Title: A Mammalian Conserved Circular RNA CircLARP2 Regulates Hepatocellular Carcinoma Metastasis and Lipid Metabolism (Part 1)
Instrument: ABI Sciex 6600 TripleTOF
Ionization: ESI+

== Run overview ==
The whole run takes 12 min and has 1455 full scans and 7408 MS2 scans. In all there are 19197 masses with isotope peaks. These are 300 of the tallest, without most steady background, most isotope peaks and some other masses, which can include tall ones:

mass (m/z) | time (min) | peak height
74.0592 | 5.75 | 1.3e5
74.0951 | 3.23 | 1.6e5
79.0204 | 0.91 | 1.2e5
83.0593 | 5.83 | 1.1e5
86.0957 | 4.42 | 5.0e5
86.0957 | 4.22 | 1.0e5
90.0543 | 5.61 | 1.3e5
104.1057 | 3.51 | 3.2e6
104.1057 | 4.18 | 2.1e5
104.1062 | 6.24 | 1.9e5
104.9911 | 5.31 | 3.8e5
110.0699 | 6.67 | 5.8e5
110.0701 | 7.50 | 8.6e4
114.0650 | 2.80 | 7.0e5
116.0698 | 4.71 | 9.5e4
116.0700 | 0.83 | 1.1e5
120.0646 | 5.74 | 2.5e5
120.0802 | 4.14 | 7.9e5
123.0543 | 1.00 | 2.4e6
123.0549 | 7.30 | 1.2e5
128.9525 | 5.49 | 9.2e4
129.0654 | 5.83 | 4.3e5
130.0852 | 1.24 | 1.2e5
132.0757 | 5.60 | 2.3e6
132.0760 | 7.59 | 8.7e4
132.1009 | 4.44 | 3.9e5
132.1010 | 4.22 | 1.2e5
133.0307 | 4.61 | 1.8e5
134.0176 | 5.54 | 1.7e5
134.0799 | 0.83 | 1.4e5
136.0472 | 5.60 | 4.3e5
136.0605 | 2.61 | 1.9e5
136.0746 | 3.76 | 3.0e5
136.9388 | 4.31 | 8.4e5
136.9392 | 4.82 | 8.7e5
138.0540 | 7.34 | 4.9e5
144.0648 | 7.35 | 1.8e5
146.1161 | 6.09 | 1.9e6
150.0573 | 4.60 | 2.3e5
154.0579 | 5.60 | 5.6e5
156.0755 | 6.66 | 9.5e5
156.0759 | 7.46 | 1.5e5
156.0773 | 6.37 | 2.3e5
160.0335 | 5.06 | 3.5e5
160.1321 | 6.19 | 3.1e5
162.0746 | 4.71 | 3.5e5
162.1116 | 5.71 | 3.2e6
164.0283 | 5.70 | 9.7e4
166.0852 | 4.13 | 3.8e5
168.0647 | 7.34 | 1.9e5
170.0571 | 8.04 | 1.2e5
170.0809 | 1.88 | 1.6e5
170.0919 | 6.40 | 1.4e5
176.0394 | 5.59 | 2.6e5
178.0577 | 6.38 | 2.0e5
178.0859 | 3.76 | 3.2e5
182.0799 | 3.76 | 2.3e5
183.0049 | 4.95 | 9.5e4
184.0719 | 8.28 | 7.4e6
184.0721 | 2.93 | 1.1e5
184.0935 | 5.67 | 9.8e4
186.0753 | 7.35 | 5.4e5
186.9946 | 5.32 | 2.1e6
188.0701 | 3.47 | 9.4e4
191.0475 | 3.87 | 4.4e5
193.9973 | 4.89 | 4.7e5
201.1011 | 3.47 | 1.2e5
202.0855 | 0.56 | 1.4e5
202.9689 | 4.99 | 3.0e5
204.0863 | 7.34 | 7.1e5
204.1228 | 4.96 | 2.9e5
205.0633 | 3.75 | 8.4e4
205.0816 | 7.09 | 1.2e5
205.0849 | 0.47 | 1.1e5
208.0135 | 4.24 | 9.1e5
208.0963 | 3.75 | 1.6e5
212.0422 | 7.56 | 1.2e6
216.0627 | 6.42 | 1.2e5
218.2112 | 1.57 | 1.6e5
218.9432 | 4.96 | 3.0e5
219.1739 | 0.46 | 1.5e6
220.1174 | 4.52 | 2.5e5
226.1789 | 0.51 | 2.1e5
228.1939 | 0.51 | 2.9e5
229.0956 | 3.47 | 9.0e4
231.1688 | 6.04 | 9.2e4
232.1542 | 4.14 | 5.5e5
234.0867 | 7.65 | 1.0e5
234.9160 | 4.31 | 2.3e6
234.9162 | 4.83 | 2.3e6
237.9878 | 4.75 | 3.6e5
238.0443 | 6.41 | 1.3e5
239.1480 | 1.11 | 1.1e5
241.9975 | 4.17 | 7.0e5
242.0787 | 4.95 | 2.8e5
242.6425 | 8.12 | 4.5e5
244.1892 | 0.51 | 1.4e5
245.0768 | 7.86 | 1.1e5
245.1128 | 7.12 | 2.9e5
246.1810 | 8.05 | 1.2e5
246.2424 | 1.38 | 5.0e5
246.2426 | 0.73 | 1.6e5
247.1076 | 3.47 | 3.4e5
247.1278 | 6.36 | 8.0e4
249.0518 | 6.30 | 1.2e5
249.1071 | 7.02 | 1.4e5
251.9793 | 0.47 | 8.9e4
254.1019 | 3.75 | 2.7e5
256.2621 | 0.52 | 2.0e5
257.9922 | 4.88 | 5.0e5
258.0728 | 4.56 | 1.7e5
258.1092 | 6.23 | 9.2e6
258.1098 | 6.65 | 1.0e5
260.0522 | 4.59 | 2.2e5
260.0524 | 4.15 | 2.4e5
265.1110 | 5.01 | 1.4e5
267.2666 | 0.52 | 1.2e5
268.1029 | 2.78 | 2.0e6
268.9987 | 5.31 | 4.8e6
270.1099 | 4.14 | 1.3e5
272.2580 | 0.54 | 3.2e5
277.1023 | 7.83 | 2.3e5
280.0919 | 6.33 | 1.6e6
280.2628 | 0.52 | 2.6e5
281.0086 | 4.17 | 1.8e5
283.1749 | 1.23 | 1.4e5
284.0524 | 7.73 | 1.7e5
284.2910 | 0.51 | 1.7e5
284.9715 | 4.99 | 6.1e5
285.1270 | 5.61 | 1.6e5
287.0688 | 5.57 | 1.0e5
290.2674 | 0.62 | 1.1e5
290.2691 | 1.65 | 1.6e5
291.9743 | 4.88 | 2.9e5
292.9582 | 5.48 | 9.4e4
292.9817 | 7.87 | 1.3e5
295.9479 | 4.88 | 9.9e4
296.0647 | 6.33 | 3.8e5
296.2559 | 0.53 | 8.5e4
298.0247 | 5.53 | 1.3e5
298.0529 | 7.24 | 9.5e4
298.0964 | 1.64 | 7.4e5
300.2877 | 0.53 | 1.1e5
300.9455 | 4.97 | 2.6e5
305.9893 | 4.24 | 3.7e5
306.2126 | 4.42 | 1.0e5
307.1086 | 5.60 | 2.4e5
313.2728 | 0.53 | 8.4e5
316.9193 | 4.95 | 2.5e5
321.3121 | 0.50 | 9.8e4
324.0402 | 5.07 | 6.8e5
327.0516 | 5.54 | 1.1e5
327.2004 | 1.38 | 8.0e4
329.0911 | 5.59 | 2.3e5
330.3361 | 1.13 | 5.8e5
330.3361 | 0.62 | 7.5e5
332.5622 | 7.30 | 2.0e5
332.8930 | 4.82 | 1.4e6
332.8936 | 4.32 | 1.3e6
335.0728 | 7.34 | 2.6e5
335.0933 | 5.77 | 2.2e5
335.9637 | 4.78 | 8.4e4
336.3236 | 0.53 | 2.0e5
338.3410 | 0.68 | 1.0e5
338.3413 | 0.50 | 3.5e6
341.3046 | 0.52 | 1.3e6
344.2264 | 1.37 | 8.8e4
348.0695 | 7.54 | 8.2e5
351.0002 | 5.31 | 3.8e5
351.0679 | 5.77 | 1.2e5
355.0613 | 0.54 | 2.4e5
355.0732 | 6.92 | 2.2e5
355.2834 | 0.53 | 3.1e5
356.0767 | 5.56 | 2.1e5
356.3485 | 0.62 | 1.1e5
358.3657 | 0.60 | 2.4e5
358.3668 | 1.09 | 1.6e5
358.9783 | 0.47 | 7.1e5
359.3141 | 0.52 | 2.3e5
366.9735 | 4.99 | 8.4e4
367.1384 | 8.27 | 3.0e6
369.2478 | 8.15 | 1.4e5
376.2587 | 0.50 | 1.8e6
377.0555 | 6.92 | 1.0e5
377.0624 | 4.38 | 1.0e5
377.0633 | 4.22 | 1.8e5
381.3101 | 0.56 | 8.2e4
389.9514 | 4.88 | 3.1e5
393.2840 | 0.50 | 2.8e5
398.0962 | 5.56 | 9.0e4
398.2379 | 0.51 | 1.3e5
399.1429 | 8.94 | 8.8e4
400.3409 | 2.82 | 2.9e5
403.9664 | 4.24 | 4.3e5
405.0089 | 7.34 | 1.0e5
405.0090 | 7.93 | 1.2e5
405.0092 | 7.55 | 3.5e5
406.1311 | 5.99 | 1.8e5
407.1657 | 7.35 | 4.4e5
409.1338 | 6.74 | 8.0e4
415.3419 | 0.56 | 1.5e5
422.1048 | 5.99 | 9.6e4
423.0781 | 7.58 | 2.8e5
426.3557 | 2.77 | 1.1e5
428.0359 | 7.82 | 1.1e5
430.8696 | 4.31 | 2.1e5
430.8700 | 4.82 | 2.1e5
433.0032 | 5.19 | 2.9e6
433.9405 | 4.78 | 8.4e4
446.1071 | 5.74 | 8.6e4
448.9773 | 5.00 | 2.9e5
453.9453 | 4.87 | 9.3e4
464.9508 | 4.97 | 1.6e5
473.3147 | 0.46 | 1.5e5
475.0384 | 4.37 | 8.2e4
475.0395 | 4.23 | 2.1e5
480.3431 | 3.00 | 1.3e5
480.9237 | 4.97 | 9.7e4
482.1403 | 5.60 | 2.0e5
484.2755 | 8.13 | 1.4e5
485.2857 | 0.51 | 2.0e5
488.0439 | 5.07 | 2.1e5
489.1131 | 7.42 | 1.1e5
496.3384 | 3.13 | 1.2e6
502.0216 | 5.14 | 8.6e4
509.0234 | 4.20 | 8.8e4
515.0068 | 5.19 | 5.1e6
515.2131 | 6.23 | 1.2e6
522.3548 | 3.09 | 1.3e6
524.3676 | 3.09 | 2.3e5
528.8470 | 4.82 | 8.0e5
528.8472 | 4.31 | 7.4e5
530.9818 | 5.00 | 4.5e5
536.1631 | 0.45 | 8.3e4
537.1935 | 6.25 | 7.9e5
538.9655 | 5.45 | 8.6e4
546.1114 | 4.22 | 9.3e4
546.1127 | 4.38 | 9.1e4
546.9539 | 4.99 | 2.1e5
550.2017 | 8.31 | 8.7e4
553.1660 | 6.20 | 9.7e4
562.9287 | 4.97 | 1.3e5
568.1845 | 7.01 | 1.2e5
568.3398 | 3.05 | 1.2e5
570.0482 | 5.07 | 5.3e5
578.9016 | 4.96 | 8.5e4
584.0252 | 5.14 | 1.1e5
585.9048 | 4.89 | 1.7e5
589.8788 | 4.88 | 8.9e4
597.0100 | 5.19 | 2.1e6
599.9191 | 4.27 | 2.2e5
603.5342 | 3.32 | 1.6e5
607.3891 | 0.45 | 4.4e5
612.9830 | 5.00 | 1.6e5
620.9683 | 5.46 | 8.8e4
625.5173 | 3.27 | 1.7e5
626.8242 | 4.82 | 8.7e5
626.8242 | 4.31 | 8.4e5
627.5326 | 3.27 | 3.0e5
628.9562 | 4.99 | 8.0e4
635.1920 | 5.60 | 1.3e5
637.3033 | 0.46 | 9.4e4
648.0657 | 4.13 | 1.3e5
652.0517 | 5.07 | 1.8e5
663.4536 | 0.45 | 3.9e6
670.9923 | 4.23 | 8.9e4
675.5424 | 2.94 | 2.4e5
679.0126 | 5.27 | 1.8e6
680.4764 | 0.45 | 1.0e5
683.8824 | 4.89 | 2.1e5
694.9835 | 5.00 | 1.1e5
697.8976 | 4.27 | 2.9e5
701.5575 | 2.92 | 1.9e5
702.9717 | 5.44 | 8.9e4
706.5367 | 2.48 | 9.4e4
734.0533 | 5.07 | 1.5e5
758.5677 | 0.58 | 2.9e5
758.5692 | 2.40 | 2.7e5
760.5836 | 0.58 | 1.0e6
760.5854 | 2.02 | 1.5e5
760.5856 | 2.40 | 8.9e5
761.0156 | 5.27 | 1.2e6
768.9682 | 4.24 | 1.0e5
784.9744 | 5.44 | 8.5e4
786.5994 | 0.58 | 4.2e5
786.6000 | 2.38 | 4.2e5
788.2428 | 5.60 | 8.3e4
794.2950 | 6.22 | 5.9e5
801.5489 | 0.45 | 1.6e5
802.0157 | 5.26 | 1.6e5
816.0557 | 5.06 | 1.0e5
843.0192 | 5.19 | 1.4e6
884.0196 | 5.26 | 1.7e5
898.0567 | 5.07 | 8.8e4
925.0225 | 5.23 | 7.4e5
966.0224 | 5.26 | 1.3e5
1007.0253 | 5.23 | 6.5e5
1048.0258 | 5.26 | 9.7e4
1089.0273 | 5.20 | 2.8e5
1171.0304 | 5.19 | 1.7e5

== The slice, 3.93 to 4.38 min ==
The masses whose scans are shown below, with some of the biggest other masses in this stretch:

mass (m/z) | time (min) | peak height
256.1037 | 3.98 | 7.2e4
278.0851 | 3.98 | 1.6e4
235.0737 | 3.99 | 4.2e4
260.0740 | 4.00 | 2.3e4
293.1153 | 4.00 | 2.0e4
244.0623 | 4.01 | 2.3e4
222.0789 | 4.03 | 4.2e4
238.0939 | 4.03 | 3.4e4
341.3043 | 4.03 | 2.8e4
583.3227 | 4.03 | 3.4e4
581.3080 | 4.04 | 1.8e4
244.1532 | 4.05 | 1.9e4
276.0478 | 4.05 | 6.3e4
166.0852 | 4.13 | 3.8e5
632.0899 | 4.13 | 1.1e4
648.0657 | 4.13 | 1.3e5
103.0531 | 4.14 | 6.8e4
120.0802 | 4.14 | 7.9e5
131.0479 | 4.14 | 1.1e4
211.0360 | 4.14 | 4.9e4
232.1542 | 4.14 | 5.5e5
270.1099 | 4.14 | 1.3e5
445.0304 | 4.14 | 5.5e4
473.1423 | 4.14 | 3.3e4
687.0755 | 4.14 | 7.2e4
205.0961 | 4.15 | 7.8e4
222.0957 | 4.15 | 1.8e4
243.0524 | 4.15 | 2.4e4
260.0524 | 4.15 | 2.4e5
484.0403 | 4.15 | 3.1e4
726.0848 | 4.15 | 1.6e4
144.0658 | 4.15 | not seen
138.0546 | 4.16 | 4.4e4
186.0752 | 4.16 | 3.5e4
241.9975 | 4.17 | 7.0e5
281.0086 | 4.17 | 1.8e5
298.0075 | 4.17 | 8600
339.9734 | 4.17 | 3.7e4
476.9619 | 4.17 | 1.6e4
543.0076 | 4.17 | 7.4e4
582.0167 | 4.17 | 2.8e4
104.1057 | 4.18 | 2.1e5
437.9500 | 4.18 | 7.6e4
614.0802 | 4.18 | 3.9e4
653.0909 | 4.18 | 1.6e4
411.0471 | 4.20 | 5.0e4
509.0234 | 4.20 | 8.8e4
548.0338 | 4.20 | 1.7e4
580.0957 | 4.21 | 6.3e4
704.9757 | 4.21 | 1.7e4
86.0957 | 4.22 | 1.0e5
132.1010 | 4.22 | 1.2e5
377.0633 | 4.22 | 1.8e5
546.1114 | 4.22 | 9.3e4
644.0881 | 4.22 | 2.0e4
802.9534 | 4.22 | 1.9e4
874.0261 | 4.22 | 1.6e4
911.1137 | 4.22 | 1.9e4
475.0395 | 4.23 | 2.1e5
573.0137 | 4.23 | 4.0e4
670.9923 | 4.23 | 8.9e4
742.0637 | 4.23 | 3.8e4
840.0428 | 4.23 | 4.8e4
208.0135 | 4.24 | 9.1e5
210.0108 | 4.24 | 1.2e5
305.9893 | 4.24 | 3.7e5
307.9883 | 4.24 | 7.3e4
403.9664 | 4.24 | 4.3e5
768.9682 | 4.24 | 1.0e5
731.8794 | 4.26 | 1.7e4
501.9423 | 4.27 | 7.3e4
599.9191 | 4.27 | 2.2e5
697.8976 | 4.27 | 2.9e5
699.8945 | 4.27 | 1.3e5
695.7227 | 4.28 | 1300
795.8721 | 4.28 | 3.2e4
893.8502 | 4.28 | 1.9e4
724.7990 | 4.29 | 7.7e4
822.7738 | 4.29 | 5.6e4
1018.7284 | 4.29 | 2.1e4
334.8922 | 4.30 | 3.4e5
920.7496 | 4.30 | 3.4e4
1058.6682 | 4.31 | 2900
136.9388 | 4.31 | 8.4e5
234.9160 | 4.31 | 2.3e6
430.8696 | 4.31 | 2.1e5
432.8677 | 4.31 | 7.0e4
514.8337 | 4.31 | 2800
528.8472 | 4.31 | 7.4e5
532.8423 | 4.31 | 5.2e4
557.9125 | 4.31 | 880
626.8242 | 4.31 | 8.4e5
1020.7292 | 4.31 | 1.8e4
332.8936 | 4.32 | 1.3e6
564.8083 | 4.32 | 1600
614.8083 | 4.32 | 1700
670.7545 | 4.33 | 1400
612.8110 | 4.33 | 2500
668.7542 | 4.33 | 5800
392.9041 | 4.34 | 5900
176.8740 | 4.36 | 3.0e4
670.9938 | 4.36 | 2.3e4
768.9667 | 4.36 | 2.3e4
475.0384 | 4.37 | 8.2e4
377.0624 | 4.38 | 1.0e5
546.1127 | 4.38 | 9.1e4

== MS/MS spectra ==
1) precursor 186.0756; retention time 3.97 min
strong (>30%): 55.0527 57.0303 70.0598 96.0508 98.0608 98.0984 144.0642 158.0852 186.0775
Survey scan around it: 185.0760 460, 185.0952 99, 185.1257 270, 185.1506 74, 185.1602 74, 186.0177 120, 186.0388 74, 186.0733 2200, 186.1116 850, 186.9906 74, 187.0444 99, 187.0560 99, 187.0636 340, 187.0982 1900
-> Best ion formula, uncertain: C8H12NO4+. This scan alone may not settle the call.

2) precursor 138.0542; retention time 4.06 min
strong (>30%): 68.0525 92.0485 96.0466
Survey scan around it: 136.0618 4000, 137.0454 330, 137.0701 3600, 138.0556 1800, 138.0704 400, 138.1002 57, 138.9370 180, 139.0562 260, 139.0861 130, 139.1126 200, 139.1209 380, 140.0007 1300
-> Best ion formula, uncertain: C7H8NO2+. Much of the strong signal is not assigned to this ion.

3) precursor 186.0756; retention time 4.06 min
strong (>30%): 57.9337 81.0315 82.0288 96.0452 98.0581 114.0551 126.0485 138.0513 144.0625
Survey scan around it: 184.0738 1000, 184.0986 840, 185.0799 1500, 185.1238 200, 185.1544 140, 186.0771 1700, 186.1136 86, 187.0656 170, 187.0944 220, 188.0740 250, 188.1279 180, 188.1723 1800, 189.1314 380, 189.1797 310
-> Best ion formula, uncertain: C8H12NO4+. Much of the strong signal is not assigned to this ion.

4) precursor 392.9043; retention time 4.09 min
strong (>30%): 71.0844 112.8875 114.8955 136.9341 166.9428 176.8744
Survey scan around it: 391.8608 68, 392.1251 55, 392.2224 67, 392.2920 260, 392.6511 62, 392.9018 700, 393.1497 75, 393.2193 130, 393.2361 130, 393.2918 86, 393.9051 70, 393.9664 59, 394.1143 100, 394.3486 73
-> Likely inorganic or metal-containing ion. Estimated probability 0.65. The spectrum may be mixed.

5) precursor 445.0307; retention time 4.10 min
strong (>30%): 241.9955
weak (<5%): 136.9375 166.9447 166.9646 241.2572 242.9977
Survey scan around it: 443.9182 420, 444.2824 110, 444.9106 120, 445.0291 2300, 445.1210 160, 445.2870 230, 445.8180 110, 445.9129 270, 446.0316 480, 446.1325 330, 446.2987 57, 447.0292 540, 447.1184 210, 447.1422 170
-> Tentative formulas, best first: C14H18N2NaO9S2+ 0.16.

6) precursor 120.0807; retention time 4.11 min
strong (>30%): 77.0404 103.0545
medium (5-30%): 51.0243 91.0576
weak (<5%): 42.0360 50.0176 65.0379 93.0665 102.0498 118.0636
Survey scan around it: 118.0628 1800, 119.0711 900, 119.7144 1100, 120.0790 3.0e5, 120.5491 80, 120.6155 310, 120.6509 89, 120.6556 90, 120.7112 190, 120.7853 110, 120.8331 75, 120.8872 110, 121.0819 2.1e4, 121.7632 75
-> Ion formula C8H10N+; adduct and structure open. This scan alone may not settle the call. Much of the strong signal is not assigned to this ion.

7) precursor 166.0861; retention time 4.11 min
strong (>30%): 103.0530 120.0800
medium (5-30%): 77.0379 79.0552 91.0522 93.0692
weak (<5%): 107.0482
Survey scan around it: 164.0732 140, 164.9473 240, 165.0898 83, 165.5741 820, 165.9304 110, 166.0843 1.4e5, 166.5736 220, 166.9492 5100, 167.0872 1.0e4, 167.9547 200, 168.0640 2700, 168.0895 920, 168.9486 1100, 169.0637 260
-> Neutral formula C9H11NO2 ([M+H]+); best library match Phenylalanine, SMILES NC(Cc1ccccc1)C(=O)O. Class: Carboxylic acids and derivatives.
Fragment ions: 120.0800: C8H10N+ phenylalanine immonium | 107.0482: C7H7O+ (C2H5NO lost) | 103.0530: C8H7+ (CH5NO2 lost) | 93.0692: C7H9+ (piece *Cc1ccccc1) | 79.0552: C6H7+ (piece *c1ccccc1) | 77.0379: C6H5+ phenyl

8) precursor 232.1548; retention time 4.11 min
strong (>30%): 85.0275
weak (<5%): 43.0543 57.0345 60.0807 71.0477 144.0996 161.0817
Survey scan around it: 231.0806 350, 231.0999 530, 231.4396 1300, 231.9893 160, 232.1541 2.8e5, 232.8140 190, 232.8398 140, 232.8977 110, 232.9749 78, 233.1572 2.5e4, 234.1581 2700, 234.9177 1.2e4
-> Ion formula C11H22NO4+; adduct and structure open. Estimated probability 1.00. Class: Fatty Acyls.
Fragment ions: 85.0275: C4H5O2+

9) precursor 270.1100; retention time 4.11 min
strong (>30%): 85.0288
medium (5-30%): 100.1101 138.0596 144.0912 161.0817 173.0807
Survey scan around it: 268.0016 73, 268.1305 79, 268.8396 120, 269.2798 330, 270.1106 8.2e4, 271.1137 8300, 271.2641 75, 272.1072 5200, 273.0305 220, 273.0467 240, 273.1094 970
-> Tentatively the lipid CAR 4:0 (C11H21NO4, [M+K]+). This ion alone may not settle the call. Estimated probability 0.62.
Fragment ions: 173.0807: C8H13O4+ (C3H8KN lost) | 161.0817: C7H13O4+ | 85.0288: C4H5O2+

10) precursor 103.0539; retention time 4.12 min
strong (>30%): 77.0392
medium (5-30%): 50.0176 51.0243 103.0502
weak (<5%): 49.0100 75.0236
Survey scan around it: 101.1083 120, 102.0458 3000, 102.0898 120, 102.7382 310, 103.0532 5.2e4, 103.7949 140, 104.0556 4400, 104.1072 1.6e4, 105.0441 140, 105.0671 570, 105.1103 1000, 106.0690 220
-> Appears at about the same time as scan 7, whose fragments include this mass, so it may be a piece formed before the scan. Going by this scan only: Ion formula C8H7+; adduct and structure open. May be an in-source fragment. Estimated probability 0.99.
Fragment ions: 77.0392: C6H5+ (C2H2 lost)

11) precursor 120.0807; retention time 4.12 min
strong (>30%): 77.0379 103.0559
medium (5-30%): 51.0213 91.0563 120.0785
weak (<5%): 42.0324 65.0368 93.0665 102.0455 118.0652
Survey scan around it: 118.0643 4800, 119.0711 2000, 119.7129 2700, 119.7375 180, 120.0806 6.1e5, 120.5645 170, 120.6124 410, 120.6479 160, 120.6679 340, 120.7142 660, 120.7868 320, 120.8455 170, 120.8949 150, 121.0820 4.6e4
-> Ion formula C8H10N+; adduct and structure open. This scan alone may not settle the call. Estimated probability 0.98.
Fragment ions: 77.0379: C6H5+ (C2H5N lost)

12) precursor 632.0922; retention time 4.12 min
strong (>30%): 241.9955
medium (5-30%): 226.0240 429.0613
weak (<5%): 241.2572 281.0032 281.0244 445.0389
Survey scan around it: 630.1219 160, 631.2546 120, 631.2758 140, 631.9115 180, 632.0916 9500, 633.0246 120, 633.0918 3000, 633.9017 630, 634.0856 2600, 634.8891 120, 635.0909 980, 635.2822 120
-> Tentative formulas, best first: C31H23NO12P+ 0.20.

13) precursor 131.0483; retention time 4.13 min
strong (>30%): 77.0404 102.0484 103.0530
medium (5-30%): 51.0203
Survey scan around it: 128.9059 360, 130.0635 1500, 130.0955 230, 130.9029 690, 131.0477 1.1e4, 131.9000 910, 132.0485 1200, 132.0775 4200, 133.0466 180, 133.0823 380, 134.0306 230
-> Ion formula C9H7O+; adduct and structure open. This scan alone may not settle the call. Much of the strong signal is not assigned to this ion.

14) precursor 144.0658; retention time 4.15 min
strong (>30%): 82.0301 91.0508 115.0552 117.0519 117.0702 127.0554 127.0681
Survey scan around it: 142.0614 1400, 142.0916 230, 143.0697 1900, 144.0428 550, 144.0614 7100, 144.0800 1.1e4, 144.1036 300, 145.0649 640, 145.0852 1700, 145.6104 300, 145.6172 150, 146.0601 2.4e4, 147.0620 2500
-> Best ion formula, uncertain: C6H10NO3+. May be an in-source fragment. Much of the strong signal is not assigned to this ion.

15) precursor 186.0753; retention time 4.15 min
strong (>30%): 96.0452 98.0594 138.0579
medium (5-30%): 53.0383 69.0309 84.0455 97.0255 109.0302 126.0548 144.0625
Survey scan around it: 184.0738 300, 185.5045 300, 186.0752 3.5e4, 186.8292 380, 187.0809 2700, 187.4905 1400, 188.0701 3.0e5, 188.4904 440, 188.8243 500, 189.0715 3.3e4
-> Likely formula C8H15NO6 ([M+H-2H2O]+, ion C8H12NO4+). Estimated probability 0.72.
Fragment ions: 126.0548: C6H8NO2+ (C2H4O2 lost) | 98.0594: C5H8NO+ (C3H4O3 lost) | 96.0452: C5H6NO+ (C3H6O3 lost) | 84.0455: C4H6NO+ | 53.0383: C4H5+
Candidates, with the chance of each: N-acetylglucosamine, CC(=O)NC1C(O)OC(CO)C(O)C1O as [M+H-2H2O]+ 27% | CC(=O)NC1C2OCC(O2)C(O)C1O as [M+H-H2O]+ 17% | N-Acetyl-D-Mannosamine, CC(=O)NC(C=O)C(O)C(O)C(O)CO as [M+H-2H2O]+ 13% | CC(=O)NC1=CC(O)C(CO)OC1O as [M+H-H2O]+ 4% | other 39%

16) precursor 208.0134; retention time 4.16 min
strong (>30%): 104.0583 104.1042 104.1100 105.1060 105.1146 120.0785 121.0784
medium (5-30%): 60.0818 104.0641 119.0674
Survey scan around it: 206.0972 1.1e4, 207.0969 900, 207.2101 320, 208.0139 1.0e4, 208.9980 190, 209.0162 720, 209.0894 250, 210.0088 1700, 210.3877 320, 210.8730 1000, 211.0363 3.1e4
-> No annotation.

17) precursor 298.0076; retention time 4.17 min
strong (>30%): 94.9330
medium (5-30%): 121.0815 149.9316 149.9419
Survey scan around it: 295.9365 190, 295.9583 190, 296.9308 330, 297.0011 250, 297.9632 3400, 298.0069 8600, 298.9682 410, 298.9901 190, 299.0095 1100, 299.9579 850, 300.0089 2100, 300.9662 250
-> Likely inorganic or metal-containing ion. Estimated probability 0.65.

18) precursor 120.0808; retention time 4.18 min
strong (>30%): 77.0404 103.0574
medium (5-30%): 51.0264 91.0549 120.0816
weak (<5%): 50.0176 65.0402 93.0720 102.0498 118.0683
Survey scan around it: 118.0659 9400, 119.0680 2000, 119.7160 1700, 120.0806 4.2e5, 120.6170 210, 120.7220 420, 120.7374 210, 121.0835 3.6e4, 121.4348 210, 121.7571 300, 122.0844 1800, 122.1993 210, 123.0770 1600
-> Ion formula C8H10N+; adduct and structure open. This scan alone may not settle the call. Much of the strong signal is not assigned to this ion.

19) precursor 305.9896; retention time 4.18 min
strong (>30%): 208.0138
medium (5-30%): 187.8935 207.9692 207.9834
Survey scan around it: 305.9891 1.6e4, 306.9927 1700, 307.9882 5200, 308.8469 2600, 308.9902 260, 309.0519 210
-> Best ion formula, uncertain: C7H11NNaO7P2+. Estimated probability 0.52.
Fragment ions: 208.0138: C7H8NNaO3P+ (H3PO4 lost)
Candidates for C7H11NO7P2 [M+Na]+, with the chance of each: Risedronate, O=P(O)(O)C(O)(Cc1cccnc1)P(=O)(O)O 34% | other 66%

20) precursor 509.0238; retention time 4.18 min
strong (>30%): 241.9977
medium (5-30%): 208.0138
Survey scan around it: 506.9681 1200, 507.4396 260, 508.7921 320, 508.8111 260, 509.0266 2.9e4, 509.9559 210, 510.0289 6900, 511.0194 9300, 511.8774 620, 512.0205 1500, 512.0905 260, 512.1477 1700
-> Likely metal adduct ion. Estimated probability 0.52.

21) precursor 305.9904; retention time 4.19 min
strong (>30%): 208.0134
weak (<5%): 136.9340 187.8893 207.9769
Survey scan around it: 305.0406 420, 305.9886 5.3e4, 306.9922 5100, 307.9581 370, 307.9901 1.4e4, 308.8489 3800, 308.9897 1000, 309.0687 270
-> Likely formula C7H11NO7P2 ([M+Na]+, ion C7H11NNaO7P2+). This scan alone may not settle the call. Estimated probability 0.76.
Fragment ions: 208.0134: C7H8NNaO3P+ (H3PO4 lost)
Candidates for C7H11NO7P2 [M+Na]+, with the chance of each: Risedronate, O=P(O)(O)C(O)(Cc1cccnc1)P(=O)(O)O 23% | (1-phosphonooxy-2-pyridin-3-ylethyl)phosphonic acid, O=P(O)(O)OC(Cc1cccnc1)P(=O)(O)O 10% | O=P(O)(O)OC(Cc1ccccn1)P(=O)(O)O (in silico) 3% | other 64%

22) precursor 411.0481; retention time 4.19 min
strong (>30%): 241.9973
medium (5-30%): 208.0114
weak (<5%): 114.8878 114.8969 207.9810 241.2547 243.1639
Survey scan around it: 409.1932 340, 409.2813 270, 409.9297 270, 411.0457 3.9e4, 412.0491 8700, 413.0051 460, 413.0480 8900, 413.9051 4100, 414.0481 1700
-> Tentative formulas, best first: C16H15N2O9S+ 0.31.

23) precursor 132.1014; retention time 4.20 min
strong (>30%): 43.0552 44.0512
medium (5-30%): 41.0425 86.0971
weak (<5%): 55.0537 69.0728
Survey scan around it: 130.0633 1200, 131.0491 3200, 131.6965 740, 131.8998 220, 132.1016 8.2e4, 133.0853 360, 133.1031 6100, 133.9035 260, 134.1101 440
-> Ion formula C6H14NO2+; adduct and structure open. This scan alone may not settle the call. Much of the strong signal is not assigned to this ion.

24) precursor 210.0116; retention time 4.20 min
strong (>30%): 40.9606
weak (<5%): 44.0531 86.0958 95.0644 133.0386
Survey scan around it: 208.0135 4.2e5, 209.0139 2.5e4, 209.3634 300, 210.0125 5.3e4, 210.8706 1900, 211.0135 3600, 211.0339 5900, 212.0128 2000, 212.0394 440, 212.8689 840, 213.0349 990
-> Likely inorganic or metal-containing ion. Estimated probability 0.65.

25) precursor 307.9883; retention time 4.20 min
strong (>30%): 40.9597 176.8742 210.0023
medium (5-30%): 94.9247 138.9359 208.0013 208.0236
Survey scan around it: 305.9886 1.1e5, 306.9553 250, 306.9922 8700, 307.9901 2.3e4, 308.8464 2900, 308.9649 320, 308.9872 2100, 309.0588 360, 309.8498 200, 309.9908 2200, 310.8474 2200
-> Likely inorganic or metal-containing ion. Estimated probability 0.80.

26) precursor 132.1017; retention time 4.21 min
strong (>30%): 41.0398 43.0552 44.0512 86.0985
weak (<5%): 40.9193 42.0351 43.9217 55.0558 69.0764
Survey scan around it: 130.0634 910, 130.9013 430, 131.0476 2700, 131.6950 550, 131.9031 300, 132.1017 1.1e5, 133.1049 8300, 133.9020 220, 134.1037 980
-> Ion formula C6H14NO2+; adduct and structure open. Estimated probability 0.97. Class: Carboxylic acids and derivatives. This scan alone may not settle the call.
Fragment ions: 43.0552: C3H7+ (C3H7NO2 lost) | 41.0398: C3H5+ (C3H9NO2 lost)

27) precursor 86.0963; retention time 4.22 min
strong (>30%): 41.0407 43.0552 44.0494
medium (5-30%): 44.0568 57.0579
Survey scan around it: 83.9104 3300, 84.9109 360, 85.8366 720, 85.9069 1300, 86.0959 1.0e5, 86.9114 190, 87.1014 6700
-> Comes out with scan 23, whose fragments include this mass, so it may be a piece formed before the scan. From this scan alone: Likely formula C5H11N ([M+H]+, ion C5H12N+). Much of the strong signal is not assigned to this ion.

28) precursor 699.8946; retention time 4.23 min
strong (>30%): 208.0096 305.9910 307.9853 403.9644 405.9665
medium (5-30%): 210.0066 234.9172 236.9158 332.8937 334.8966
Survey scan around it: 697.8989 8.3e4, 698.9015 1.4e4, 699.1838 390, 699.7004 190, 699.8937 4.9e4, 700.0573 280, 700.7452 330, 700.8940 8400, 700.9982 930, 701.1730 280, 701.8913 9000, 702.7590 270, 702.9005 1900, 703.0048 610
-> Likely inorganic or metal-containing ion. Estimated probability 0.80.

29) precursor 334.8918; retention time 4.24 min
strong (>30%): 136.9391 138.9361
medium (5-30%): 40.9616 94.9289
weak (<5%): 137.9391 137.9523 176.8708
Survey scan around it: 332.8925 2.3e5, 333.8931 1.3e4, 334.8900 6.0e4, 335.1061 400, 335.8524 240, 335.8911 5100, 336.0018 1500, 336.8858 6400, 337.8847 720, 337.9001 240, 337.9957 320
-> Likely inorganic or metal-containing ion. Estimated probability 0.80.

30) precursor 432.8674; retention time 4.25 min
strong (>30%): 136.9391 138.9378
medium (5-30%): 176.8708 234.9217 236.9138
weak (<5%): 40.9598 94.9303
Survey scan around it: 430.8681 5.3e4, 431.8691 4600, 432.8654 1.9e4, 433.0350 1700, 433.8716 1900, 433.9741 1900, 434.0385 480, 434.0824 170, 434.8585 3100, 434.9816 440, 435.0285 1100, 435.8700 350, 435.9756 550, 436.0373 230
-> Likely inorganic or metal-containing ion. Estimated probability 0.80.

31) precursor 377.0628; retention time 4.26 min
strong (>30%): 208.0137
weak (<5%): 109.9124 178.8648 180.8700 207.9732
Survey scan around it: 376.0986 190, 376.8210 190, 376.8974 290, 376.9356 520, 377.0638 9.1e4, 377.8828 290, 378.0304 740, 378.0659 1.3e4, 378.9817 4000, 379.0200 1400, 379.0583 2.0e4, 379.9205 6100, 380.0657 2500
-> Tentative formulas, best first: C16H13N2O9+ 0.13.

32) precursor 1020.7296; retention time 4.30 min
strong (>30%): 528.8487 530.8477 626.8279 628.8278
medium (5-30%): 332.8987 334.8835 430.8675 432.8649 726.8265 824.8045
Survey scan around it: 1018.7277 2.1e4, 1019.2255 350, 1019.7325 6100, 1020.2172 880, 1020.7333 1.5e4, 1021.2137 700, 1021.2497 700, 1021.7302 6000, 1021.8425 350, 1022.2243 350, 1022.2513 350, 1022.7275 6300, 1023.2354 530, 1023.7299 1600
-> Probably not a sample metabolite as such: salt cluster ion, C11H6O20F15P2Na6K2+. Estimated probability 0.75.

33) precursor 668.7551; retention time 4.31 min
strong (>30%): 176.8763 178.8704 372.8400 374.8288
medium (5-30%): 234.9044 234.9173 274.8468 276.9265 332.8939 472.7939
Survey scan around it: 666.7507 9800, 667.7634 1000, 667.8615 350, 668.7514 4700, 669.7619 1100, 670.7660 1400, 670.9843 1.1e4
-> Likely inorganic or metal-containing ion. Estimated probability 0.65.

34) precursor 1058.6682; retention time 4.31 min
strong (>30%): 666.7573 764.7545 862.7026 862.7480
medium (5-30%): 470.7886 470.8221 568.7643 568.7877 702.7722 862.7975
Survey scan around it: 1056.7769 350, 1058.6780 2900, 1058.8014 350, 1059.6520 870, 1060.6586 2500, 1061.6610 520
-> Best ion formula, uncertain: C53H93N7NaO13+. Much of the strong signal is not assigned to this ion.

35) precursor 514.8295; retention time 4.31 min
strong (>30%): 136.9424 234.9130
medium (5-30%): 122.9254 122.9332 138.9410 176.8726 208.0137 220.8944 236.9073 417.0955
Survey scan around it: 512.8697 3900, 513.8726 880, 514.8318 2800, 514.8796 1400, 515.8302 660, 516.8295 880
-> Likely inorganic or metal-containing ion. Estimated probability 0.80.

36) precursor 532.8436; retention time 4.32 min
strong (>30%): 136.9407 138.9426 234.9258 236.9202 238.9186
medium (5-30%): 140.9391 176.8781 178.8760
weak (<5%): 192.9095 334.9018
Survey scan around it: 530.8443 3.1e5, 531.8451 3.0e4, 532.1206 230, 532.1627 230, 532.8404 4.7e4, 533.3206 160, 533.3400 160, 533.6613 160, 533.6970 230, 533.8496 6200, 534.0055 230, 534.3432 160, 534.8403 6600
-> Likely inorganic or metal-containing ion. Estimated probability 0.80.

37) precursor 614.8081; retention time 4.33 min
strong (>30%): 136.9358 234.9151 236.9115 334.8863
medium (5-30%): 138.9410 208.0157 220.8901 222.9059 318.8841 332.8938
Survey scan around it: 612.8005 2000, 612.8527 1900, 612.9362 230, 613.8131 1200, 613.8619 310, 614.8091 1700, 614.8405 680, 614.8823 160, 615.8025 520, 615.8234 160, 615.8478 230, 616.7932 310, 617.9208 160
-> Likely inorganic or metal-containing ion. Estimated probability 0.65.

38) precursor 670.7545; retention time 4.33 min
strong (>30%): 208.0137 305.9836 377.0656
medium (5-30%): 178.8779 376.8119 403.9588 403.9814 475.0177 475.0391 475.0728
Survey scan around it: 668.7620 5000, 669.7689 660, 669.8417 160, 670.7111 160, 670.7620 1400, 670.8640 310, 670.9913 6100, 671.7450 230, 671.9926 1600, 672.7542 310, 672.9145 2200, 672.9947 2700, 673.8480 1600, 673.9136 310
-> Likely inorganic or metal-containing ion. Estimated probability 0.65.

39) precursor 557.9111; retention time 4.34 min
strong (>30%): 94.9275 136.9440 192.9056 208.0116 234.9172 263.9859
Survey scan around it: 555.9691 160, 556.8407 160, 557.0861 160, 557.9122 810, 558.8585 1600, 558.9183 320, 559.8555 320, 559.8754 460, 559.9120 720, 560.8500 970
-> Likely inorganic or metal-containing ion. Estimated probability 0.65.

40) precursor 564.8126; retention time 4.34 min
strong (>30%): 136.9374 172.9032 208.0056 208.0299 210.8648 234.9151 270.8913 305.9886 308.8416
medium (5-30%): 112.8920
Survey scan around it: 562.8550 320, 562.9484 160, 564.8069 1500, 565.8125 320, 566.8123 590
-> Likely inorganic or metal-containing ion. Estimated probability 0.65.

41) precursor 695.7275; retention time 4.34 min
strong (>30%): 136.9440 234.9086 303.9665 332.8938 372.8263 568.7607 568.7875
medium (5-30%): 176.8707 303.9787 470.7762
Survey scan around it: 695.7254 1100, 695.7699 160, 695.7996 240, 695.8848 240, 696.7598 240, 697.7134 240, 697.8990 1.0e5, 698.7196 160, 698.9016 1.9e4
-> Likely inorganic or metal-containing ion. Estimated probability 0.65.

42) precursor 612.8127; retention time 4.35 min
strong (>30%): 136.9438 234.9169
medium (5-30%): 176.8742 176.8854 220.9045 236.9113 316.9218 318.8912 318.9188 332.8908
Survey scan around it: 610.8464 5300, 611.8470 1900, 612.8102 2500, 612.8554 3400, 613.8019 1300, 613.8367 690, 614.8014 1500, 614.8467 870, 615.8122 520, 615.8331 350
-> Likely inorganic or metal-containing ion. Estimated probability 0.80. The spectrum may be mixed.

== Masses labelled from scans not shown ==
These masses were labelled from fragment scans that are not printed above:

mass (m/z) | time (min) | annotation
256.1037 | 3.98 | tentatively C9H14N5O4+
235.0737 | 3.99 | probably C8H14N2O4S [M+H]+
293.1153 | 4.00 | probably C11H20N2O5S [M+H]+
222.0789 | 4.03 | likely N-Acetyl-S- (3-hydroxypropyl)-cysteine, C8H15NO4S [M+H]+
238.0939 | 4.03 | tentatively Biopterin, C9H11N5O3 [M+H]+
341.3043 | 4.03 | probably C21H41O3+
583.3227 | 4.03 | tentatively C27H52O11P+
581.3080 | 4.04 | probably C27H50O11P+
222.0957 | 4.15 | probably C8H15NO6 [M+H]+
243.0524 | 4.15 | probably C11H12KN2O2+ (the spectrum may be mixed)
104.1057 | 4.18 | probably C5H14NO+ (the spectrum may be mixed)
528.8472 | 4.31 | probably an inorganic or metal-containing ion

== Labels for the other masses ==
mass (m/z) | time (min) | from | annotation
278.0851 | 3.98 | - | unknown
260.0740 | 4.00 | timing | probably [M+Na]+ of the molecule that gives 238.0939 (tentatively Biopterin)
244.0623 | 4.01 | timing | probably [M+Na]+ of the molecule that gives 222.0789 (likely N-Acetyl-S- (3-hydroxypropyl)-cysteine)
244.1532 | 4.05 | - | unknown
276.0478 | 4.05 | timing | probably [M+K]+ of the molecule that gives 238.0939 (tentatively Biopterin)
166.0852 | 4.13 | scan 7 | putatively Phenylalanine, C9H11NO2 [M+H]+
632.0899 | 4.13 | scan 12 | unknown
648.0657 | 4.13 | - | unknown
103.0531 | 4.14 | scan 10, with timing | C8H7+, probably an in-source fragment of the molecule that gives 166.0852 (putatively Phenylalanine)
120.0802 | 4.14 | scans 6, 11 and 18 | probably C8H10N+ (the spectrum may be mixed)
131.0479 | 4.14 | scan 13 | probably C9H7O+ (the spectrum may be mixed)
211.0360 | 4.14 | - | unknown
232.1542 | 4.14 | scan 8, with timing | probably [M+H]+ of the molecule that gives 270.1099 (tentatively CAR 4:0)
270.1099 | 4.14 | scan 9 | tentatively CAR 4:0, C11H21NO4 [M+K]+
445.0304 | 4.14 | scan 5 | unknown
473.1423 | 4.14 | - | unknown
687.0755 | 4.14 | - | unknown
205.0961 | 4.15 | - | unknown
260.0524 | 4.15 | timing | probably [M+K]+ of the molecule that gives 222.0957 (C8H15NO6)
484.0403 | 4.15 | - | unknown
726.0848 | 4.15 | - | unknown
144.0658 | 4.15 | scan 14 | tentatively C6H10NO3+ (the spectrum may be mixed) (not in the survey scan, so doubtful)
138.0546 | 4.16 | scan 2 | tentatively C7H8NO2+ (the spectrum may be mixed)
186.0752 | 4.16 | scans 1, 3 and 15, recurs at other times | probably C8H15NO6 [M+H-2H2O]+ (perhaps background, or a peak's tail)
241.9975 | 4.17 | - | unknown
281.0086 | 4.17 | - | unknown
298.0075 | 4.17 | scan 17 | probably an inorganic or metal-containing ion
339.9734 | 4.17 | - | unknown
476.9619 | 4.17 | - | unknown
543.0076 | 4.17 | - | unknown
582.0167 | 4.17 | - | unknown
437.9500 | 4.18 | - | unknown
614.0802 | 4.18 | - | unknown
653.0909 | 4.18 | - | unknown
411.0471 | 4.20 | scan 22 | unknown
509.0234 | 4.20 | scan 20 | probably a metal adduct ion
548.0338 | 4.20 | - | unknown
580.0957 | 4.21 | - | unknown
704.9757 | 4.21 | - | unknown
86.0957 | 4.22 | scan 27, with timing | C5H12N+, probably an in-source fragment of the molecule that gives 132.1010 (C6H14NO2+)
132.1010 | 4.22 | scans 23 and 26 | probably C6H14NO2+ (the spectrum may be mixed)
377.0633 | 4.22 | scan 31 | unknown
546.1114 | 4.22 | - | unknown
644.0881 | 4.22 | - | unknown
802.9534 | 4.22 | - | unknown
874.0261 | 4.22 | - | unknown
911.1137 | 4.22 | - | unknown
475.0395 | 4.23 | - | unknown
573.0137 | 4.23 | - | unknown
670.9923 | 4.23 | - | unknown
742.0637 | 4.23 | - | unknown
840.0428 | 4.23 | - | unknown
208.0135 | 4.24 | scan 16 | unknown
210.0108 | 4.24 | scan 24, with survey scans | probably an isotope peak of 208.0135
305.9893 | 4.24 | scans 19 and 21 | probably C7H11NO7P2 [M+Na]+
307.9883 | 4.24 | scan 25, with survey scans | probably an isotope peak of 305.9893
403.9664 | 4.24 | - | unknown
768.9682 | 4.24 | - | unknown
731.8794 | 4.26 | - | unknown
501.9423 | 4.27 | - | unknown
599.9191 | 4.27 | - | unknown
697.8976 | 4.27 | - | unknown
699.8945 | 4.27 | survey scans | probably an isotope peak of 697.8976
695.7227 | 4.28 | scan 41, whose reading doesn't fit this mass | unknown
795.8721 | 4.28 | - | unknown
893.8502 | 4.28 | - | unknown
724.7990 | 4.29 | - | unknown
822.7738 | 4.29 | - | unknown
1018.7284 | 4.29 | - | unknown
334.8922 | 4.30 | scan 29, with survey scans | probably an isotope peak of 332.8936
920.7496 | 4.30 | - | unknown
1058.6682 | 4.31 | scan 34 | tentatively C53H93N7NaO13+ (the spectrum may be mixed)
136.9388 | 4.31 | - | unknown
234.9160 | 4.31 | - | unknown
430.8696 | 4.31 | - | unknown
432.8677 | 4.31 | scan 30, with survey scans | probably an isotope peak of 430.8696
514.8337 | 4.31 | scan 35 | probably an inorganic or metal-containing ion
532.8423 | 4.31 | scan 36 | probably an inorganic or metal-containing ion
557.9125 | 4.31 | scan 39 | probably an inorganic or metal-containing ion
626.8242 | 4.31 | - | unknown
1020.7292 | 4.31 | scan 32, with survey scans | probably an isotope peak of 1018.7284
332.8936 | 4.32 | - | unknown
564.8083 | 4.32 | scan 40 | probably an inorganic or metal-containing ion
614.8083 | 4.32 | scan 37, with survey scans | probably an isotope peak of 612.8110
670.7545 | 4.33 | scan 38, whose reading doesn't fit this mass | unknown
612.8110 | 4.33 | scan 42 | probably an inorganic or metal-containing ion
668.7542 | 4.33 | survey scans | probably an isotope peak of 666.7554
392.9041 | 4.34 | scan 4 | probably an inorganic or metal-containing ion
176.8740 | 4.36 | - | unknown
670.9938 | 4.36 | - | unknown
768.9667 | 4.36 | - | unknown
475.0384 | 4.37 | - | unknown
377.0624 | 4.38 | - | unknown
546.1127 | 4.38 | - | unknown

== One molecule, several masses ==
- At 4.03 min, 2 masses probably come from one molecule, likely N-Acetyl-S- (3-hydroxypropyl)-cysteine (C8H15NO4S): 222.0789 [M+H]+ and 244.0623 [M+Na]+.
- At 4.03 min, 3 masses probably come from one molecule, tentatively Biopterin (C9H11N5O3): 238.0939 [M+H]+, 260.0740 [M+Na]+ and 276.0478 [M+K]+.
- At 4.13 min, 2 masses probably come from one molecule, putatively Phenylalanine (C9H11NO2): 166.0852 [M+H]+ and 103.0531 fragment.
- At 4.14 min, 2 masses probably come from one molecule, tentatively CAR 4:0 (C11H21NO4): 270.1099 [M+K]+ and 232.1542 [M+H]+.
- At 4.15 min, 2 masses probably come from one molecule, C8H15NO6: 222.0957 [M+H]+ and 260.0524 [M+K]+.